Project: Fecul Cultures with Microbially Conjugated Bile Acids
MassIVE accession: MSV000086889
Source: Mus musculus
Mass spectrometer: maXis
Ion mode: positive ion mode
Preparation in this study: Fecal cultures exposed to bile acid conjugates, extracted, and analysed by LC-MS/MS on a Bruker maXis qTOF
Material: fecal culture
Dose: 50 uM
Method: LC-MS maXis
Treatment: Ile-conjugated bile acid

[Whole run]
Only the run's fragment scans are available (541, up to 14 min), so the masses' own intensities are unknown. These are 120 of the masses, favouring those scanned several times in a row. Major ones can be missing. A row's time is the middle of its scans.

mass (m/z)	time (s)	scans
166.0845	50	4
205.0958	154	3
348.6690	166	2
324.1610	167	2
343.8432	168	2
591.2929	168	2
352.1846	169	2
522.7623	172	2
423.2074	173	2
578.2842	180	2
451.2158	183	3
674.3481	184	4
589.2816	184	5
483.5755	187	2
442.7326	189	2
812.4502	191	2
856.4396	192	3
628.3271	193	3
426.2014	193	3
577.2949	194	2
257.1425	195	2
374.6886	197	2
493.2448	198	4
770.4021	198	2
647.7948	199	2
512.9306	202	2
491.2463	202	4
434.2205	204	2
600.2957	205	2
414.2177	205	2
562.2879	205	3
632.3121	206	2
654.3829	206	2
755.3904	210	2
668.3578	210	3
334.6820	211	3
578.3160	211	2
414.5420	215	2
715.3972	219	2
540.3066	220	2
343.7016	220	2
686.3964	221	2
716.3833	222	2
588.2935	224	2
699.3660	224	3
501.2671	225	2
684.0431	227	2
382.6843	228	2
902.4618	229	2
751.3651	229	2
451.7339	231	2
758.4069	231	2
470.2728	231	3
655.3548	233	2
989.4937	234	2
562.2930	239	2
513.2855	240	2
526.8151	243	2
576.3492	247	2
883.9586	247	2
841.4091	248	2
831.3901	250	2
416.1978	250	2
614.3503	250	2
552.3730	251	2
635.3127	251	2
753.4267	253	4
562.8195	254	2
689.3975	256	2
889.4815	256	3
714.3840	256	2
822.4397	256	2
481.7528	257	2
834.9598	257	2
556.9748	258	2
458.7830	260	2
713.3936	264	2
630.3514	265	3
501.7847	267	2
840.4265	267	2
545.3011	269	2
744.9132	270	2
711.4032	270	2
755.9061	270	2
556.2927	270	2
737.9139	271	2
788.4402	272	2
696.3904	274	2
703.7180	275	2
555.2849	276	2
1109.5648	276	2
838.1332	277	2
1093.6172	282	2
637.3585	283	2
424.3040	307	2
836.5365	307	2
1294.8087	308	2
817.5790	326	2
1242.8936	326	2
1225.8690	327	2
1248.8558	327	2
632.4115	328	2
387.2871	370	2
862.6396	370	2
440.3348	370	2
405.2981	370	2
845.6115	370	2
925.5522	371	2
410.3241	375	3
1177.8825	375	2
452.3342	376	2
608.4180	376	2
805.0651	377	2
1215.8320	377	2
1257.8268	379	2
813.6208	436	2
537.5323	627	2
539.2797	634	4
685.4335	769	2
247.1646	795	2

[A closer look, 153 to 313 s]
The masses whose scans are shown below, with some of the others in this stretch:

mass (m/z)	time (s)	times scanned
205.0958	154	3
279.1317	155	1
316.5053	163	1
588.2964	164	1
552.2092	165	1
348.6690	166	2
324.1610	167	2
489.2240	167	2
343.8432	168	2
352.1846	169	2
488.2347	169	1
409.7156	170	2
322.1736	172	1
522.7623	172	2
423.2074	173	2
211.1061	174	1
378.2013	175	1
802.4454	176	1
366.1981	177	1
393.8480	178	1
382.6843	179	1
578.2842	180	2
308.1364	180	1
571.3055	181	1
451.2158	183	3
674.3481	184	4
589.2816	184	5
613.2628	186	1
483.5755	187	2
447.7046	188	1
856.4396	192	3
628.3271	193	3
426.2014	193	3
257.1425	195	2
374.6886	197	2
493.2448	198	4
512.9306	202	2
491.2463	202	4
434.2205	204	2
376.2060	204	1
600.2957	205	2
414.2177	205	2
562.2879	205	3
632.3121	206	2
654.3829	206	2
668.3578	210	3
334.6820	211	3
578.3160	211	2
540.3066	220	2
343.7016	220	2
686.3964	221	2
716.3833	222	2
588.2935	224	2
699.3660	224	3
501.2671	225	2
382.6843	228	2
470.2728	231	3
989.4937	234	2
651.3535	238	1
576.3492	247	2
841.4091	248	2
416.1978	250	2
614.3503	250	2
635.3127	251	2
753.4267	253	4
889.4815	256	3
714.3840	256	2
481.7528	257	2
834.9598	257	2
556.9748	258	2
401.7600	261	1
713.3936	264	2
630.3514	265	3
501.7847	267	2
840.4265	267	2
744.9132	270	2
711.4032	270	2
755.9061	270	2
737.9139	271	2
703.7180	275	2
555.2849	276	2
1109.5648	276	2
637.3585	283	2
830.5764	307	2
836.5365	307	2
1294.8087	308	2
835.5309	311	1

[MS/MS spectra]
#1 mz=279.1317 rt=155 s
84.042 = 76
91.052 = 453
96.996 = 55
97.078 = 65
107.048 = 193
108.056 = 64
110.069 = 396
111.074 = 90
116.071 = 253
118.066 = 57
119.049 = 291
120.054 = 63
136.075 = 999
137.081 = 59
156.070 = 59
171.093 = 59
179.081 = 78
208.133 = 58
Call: [M+H]+ of C14H18N2O4; probably tyrosyl-proline, NC(Cc1ccc(O)cc1)C(=O)N1CCCC1C(=O)O or a near isomer. (p = 0.88). Class: Carboxylic acids and derivatives.
Annotated peaks:
- 208.133 C12H18NO2+ (loss of C2HNO2)
- 179.081 C9H11N2O2+
- 136.075 C8H10NO+
- 119.049 C8H7O+
- 116.071 C5H10NO2+
- 107.048 C7H7O+
- 91.052 C7H7+
- 84.042 C4H6NO+

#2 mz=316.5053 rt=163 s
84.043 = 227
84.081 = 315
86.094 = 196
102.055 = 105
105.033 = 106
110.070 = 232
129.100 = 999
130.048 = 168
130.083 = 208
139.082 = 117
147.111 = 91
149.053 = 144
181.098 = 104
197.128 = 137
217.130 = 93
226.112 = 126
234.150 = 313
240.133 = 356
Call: By mass alone: 102.055 C4H8NO2+, 86.094 C5H12N+, 84.081 C5H10N+. Often a marker: 86.094 (leucine or isoleucine immonium), 84.081 (lysine or pipecolate immonium); isomers are possible.

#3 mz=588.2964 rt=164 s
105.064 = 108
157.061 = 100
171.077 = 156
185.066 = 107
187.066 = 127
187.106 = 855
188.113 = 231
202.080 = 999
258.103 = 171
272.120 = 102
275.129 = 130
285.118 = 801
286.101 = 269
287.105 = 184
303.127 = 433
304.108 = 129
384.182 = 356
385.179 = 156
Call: Likely formula C24H41N7O10 ([M+H]+, ion C24H42N7O10+). (p = 0.88). Class: Carboxylic acids and derivatives. This scan alone may not settle the call.
Annotated peaks:
- 188.113 C6H14N5O2+
- 187.106 C8H15N2O3+
- 185.066 C6H9N4O3+
- 171.077 C7H11N2O3+
- 157.061 C6H9N2O3+
- 105.064 C3H9N2O2+

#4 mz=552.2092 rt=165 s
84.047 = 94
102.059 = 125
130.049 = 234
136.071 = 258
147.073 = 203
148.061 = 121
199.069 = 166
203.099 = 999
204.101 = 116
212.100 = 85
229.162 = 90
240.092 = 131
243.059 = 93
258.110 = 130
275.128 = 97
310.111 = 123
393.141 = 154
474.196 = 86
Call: [M+H]+ of C24H33N5O8S, probably O=C(O)CN1CCN(CC(=O)O)CCN(CC(=O)O)C(Cc2ccc(N=C=S)cc2)CN(CC(=O)O)CC1. (p = 0.70).
Annotated peaks:
- 240.092 C5H14N5O6+
- 212.100 C9H14N3O3+
- 199.069 C8H11N2O4+
- 148.061 C6H6N5+
- 136.071 C3H10N3O3+
- 130.049 C5H8NO3+
Chance of each structure for C24H33N5O8S [M+H]+:
- O=C(O)CN1CCN(CC(=O)O)CCN(CC(=O)O)C(Cc2ccc(N=C=S)cc2)CN(CC(=O)O)CC1 0.70
- something else 0.30

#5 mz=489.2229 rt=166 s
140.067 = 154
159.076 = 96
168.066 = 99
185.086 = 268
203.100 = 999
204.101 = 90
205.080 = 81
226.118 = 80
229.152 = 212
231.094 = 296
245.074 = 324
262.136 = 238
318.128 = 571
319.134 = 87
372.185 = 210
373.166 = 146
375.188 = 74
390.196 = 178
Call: Not annotated.

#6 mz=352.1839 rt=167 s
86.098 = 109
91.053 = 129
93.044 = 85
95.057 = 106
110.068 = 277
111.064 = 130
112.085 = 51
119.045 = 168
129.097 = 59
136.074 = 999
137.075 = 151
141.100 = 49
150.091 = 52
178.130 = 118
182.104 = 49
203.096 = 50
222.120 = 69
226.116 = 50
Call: Likely formula C17H25N3O5 ([M+H]+, ion C17H26N3O5+). (p = 0.79).
Annotated peaks:
- 226.116 C10H16N3O3+
- 222.120 C11H16N3O2+
- 150.091 C9H12NO+
- 141.100 C7H13N2O+
- 136.074 C8H10NO+
- 119.045 C3H7N2O3+
- 112.085 C5H10N3+
- 93.044 C5H5N2+
- 91.053 C7H7+
Chance of each structure for C17H25N3O5 [M+H]+:
- Tyr-Leu-Gly, CC(C)CC(NC(=O)C(N)Cc1ccc(O)cc1)C(=O)NCC(=O)O 0.20
- Tyr-Ile-Gly, CCC(C)C(NC(=O)C(N)Cc1ccc(O)cc1)C(=O)NCC(=O)O 0.08
- Tyr-Gly-Ile, CCC(C)C(NC(=O)CNC(=O)C(N)Cc1ccc(O)cc1)C(=O)O 0.08
- Tyr-Ala-Val, CC(NC(=O)C(N)Cc1ccc(O)cc1)C(=O)NC(C(=O)O)C(C)C 0.07
- Tyr-Gly-Leu, CC(C)CC(NC(=O)CNC(=O)C(N)Cc1ccc(O)cc1)C(=O)O 0.04
- something else 0.53

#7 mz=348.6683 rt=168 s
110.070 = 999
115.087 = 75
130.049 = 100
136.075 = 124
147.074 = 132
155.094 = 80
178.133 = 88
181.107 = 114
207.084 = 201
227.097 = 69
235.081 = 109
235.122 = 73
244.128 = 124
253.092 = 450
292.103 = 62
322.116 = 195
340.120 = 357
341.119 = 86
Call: By mass alone: 115.087 C5H11N2O+.

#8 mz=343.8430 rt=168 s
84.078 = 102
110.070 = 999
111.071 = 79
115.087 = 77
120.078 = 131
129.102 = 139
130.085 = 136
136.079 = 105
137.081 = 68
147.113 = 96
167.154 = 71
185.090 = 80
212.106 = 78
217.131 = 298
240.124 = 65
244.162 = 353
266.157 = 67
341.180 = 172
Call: By mass alone: 115.087 C5H11N2O+, 84.078 C5H10N+.

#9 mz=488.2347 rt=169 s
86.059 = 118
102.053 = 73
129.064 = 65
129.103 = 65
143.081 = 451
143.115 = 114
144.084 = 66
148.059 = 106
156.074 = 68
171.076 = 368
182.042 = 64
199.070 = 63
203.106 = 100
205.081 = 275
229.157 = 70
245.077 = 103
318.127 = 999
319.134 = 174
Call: Ion formula probably C24H34N5O4S+. This scan alone may not settle the call. (p = 0.66).
Annotated peaks:
- 245.077 C14H13O4+
- 229.157 C16H21O+
- 203.106 C13H15O2+
- 199.070 C8H11N2O4+
- 182.042 C8H8NO4+
- 171.076 C7H11N2O3+
- 156.074 C6H10N3O2+
- 143.081 C6H11N2O2+
- 129.064 C5H9N2O2+
- 86.059 C4H8NO+
Chance of each structure for C24H33N5O4S [M+H]+:
- Cc1ncsc1-c1ccc(CNC(=O)C2CC(O)CN2C(=O)C(NC(=O)CN)C(C)(C)C)cc1 0.25
- something else 0.75

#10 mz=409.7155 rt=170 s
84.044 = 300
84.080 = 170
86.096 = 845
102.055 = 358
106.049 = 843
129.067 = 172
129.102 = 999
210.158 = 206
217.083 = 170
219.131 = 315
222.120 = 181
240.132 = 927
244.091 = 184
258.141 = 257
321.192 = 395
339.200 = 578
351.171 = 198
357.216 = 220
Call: By mass alone: 102.055 C4H8NO2+, 86.096 C5H12N+, 84.080 C5H10N+, 84.044 C4H6NO+. Often a marker: 86.096 (leucine or isoleucine immonium), 84.080 (lysine or pipecolate immonium), 84.044 (glutamate or glutamine fragment); isomers are possible.

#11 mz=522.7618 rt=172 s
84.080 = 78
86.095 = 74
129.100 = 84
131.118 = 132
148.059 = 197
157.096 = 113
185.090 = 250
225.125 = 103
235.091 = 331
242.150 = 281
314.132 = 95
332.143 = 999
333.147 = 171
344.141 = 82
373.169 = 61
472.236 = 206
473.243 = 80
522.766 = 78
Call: By mass alone: 86.095 C5H12N+, 84.080 C5H10N+.

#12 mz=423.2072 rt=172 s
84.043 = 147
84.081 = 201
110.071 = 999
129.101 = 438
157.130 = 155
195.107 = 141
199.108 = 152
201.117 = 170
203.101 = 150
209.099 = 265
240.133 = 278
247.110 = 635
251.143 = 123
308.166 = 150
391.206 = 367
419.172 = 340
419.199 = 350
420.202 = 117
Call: By mass alone: 84.081 C5H10N+. Often a marker: 84.081 (lysine or pipecolate immonium); isomers are possible.

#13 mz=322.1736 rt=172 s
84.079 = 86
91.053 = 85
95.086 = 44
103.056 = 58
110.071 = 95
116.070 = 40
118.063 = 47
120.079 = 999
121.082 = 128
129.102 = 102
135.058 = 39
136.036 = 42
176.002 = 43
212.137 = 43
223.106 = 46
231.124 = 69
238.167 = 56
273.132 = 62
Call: Likely formula C16H23N3O4 ([M+H]+, ion C16H24N3O4+). (p = 0.81).
Annotated peaks:
- 223.106 C11H15N2O3+ (loss of C5H9NO)
- 212.137 C10H18N3O2+
- 129.102 C6H13N2O+
- 120.079 C8H10N+
- 118.063 C8H8N+
- 110.071 C5H8N3+
- 95.086 C7H11+
- 91.053 C7H7+
- 84.079 C5H10N+
Chance of each structure for C16H23N3O4 [M+H]+:
- Phe-Gly-Val, CC(C)C(NC(=O)CNC(=O)C(N)Cc1ccccc1)C(=O)O 0.15
- Phe-Val-Gly, CC(C)C(NC(=O)C(N)Cc1ccccc1)C(=O)NCC(=O)O 0.15
- something else 0.70

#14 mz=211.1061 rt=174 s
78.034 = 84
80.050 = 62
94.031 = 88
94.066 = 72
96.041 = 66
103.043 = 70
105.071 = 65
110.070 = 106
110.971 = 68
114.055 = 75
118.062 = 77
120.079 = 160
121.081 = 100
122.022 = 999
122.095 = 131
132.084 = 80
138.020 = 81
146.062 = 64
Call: Ion formula probably C10H15N2O3+. (p = 0.65).
Annotated peaks:
- 122.095 C8H12N+ (loss of C2H3NO3)
- 122.022 C6H4NO2+ (loss of C4H11NO)
- 120.079 C8H10N+ (loss of C2H5NO3)
- 114.055 C5H8NO2+ (loss of C5H7NO)
- 94.066 C6H8N+
- 80.050 C5H6N+
- 78.034 C5H4N+

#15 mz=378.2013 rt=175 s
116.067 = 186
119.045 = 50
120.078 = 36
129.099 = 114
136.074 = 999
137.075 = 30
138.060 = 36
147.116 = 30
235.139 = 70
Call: [M+H]+ of C19H27N3O5; probably Tyr-Val-Pro, CC(C)C(NC(=O)C(N)Cc1ccc(O)cc1)C(=O)N1CCCC1C(=O)O or a near isomer. (p = 0.73). Class: Carboxylic acids and derivatives.
Annotated peaks:
- 136.074 C8H10NO+
- 129.099 C6H13N2O+
- 119.045 C3H7N2O3+

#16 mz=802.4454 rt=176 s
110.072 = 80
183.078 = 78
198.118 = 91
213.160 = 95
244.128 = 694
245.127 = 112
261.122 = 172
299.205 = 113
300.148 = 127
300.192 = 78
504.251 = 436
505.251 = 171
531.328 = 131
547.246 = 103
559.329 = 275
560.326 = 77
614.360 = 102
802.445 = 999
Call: Ion formula probably C38H60N9O10+. This scan alone may not settle the call. (p = 0.76).
Annotated peaks:
- 802.445 C38H60N9O10+ (precursor)
- 299.205 C14H27N4O3+
- 213.160 C16H21+
- 183.078 C13H11O+
Chance of each structure for C38H59N9O10 [M+H]+:
- CC(NC(=O)C(N)CCCCN)C(=O)NC(C(=O)N1CCCC1C(=O)NC(Cc1ccc(O)cc1)C(=O)N1CCCC1C(=O)NC(CCC(N)=O)C(=O)O)C(C)C 0.25
- something else 0.75

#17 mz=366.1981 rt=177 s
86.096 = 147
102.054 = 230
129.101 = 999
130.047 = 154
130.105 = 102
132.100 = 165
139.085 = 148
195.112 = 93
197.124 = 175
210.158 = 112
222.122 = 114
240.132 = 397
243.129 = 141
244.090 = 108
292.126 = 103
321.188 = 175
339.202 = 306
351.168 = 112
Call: Ion formula probably C18H28N3O5+. This spectrum alone may not be enough to confirm it. (p = 0.68).
Annotated peaks:
- 292.126 C14H18N3O4+ (loss of C4H10O)
- 244.090 C9H14N3O5+
- 243.129 C11H19N2O4+
- 240.132 C11H18N3O3+
- 222.122 C11H16N3O2+
- 210.158 C11H20N3O+
- 195.112 C10H15N2O2+
- 139.085 C7H11N2O+
- 132.100 C6H14NO2+
- 130.047 C5H8NO3+
- 129.101 C6H13N2O+
- 102.054 C4H8NO2+
- 86.096 C5H12N+

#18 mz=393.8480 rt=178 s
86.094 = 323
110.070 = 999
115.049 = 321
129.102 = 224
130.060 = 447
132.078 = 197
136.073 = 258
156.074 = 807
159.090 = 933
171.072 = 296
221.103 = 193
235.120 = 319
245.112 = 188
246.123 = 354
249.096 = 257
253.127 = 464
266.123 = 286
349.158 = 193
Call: By mass alone: 86.094 C5H12N+. Often a marker: 86.094 (leucine or isoleucine immonium); isomers are possible.

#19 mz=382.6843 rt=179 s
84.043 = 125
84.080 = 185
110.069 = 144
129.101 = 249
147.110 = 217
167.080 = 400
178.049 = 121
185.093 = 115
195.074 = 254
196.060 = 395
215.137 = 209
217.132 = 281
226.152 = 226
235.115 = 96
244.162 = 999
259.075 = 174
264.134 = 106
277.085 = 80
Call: By mass alone: 147.110 C6H15N2O2+, 84.080 C5H10N+. Often a marker: 84.080 (lysine or pipecolate immonium); isomers are possible.

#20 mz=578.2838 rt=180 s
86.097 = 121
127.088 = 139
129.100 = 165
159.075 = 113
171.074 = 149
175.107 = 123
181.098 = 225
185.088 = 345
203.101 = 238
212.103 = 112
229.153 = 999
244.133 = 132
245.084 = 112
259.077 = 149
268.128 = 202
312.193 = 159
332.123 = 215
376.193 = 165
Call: By mass alone: 86.097 C5H12N+.

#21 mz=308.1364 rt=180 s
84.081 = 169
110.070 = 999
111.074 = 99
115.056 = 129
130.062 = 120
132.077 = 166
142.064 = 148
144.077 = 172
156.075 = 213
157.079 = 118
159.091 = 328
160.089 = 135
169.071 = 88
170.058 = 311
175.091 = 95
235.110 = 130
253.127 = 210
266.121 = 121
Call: By mass alone: 142.064 C10H8N+, 84.081 C5H10N+. Often a marker: 84.081 (lysine or pipecolate immonium); isomers are possible.

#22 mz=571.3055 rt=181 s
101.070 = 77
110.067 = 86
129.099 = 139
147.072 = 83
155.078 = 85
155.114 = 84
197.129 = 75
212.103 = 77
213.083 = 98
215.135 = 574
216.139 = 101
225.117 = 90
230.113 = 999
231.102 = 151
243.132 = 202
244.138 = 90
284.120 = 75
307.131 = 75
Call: Likely formula C25H42N6O9 ([M+H]+, ion C25H43N6O9+). (p = 0.92). Class: Polypeptides. This scan alone may not settle the call.
Annotated peaks:
- 225.117 C6H17N4O5+
- 101.070 C4H9N2O+
Chance of each structure for C25H42N6O9 [M+H]+:
- CCC(C)C(NC(=O)C(N)CCC(=O)O)C(=O)NC(C(=O)N1CCCC1C(=O)NC(CC(N)=O)C(=O)O)C(C)C 0.44
- something else 0.56

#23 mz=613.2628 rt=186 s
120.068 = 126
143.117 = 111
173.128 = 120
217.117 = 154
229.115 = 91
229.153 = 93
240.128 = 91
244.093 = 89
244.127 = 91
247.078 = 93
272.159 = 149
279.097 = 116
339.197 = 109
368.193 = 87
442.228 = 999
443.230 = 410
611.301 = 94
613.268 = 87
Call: Unassigned.

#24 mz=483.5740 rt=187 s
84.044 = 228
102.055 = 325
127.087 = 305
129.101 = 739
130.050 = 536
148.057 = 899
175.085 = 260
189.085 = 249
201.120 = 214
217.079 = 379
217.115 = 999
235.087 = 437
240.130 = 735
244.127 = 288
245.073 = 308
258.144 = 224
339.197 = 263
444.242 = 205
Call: By mass alone: 102.055 C4H8NO2+, 84.044 C4H6NO+. Often a marker: 84.044 (glutamate or glutamine fragment); isomers are possible.

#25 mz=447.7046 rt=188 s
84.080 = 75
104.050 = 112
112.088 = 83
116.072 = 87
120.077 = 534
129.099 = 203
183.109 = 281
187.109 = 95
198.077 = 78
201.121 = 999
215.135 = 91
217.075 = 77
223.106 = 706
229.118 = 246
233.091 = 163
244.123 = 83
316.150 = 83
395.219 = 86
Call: By mass alone: 84.080 C5H10N+.

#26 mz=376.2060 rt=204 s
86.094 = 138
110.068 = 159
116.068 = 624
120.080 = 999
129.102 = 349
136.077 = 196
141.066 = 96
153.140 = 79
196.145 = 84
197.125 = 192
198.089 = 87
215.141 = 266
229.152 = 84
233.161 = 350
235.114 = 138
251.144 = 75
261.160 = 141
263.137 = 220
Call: By mass alone: 116.068 C5H10NO2+.

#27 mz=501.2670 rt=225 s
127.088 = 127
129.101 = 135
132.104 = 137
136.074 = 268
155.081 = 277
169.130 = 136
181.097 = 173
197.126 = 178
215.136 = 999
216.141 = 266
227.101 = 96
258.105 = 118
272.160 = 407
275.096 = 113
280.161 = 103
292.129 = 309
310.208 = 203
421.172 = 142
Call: Ion formula probably C21H37N6O8+. This spectrum alone may not be enough to confirm it. (p = 0.66).
Annotated peaks:
- 275.096 C9H15N4O6+
- 215.136 C10H19N2O3+
- 197.126 C10H17N2O2+
- 181.097 C9H13N2O2+
- 155.081 C7H11N2O2+
- 136.074 C8H10NO+
- 129.101 C6H13N2O+

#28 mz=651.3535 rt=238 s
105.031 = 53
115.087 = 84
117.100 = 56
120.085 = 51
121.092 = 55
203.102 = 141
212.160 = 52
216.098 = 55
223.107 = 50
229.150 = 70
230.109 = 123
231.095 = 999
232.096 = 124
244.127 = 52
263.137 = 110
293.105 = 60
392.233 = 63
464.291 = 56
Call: By mass alone: 117.100 C5H13N2O+, 115.087 C5H11N2O+.

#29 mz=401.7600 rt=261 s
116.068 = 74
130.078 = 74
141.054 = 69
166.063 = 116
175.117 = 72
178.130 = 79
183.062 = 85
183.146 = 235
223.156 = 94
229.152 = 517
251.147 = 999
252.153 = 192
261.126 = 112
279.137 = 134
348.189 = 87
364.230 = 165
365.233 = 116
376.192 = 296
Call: By mass alone: 116.068 C5H10NO2+.

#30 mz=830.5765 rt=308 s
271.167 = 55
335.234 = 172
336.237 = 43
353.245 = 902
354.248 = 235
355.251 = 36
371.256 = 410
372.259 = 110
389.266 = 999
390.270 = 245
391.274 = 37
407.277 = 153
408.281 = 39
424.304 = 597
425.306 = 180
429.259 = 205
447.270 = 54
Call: Tentatively 3-alpha-7-beta-12-keto, CC(CCC(=O)O)C1CCC2C3C(O)CC4CC(O)CCC4(C)C3CC(=O)C12C (C24H38O5, [2M+NH4]+). (p = 0.68). Class: Steroids and steroid derivatives. Another ion of the same compound would help confirm this.
Annotated peaks:
- 447.270 C26H39O6+
- 429.259 C26H37O5+
- 424.304 C24H42NO5+
- 407.277 C24H39O5+
- 389.266 C24H37O4+
- 371.256 C24H35O3+
- 353.245 C24H33O2+
- 335.234 C24H31O+
- 271.167 C18H23O2+

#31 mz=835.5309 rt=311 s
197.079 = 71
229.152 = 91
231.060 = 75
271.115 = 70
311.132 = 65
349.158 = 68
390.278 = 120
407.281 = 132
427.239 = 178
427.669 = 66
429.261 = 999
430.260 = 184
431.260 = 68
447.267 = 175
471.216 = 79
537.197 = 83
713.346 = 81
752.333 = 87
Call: Appears at about the same time as scan 30, and together they fit one molecule, C24H38O5, as [2M+NH4]+ there and [2M+Na]+ here. The ion is then C48H76NaO10+.
Annotated peaks:
- 311.132 C12H23O9+
- 231.060 C11H12NaO4+
- 229.152 C14H22NaO+
- 197.079 C10H13O4+

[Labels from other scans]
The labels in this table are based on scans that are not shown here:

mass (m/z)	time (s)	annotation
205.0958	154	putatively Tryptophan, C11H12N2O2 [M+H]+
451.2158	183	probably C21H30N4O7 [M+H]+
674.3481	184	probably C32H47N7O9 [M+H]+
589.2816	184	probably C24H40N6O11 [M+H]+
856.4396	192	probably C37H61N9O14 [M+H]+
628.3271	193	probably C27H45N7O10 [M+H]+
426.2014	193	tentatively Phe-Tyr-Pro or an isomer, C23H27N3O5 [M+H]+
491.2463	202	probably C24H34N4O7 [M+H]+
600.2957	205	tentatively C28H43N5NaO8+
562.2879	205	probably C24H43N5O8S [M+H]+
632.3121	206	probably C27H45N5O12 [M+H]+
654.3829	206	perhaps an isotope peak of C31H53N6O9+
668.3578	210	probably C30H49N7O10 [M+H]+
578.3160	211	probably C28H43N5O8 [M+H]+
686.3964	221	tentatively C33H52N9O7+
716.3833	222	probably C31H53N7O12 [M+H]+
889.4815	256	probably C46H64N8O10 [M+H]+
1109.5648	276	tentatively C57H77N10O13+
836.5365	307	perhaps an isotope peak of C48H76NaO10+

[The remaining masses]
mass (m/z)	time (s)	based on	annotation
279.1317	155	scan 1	likely tyrosyl-proline or an isomer, C14H18N2O4 [M+H]+
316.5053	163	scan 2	no label
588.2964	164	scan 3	probably C24H41N7O10 [M+H]+
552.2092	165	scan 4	likely O=C(O)CN1CCN(CC(=O)O)CCN(CC(=O)O)C(Cc2ccc(N=C=S)cc2)CN(CC(=O)O)CC1, C24H33N5O8S [M+H]+
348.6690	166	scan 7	no label
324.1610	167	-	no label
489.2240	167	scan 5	no label
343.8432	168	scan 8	no label
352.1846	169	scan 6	probably C17H25N3O5 [M+H]+
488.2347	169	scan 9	tentatively C24H34N5O4S+
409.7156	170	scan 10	no label
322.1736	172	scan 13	probably C16H23N3O4 [M+H]+
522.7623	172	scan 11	no label
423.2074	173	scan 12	no label
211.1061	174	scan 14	tentatively C10H15N2O3+
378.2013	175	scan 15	likely Tyr-Val-Pro or an isomer, C19H27N3O5 [M+H]+
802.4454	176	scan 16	tentatively C38H60N9O10+
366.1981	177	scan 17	tentatively C18H28N3O5+
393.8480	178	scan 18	no label
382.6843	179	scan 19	no label
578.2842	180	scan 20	no label
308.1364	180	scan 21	no label
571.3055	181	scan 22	probably C25H42N6O9 [M+H]+
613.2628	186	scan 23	no label
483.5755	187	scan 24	no label
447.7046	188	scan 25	no label
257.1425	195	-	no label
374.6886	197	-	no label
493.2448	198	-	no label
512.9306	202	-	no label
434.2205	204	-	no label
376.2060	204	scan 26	no label
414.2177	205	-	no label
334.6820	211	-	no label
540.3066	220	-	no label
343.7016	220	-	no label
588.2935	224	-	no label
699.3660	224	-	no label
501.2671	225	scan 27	tentatively C21H37N6O8+
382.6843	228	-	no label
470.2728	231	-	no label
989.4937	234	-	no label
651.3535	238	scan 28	no label
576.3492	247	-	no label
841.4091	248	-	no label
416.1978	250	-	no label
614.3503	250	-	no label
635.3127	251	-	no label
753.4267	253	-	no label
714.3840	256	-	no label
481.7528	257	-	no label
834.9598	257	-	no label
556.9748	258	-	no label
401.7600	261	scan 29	no label
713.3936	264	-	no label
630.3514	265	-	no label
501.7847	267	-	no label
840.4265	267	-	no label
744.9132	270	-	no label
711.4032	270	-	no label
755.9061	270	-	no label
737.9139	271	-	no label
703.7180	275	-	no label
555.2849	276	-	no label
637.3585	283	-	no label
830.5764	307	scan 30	tentatively 3-alpha-7-beta-12-keto, C24H38O5 [2M+NH4]+
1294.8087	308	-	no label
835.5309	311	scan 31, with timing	probably [2M+Na]+ of the molecule that gives 830.5764 (tentatively 3-alpha-7-beta-12-keto)

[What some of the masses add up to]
- At 307 s, 2 masses probably come from one molecule, tentatively 3-alpha-7-beta-12-keto (C24H38O5): 830.5764 [2M+NH4]+ and 835.5309 [2M+Na]+.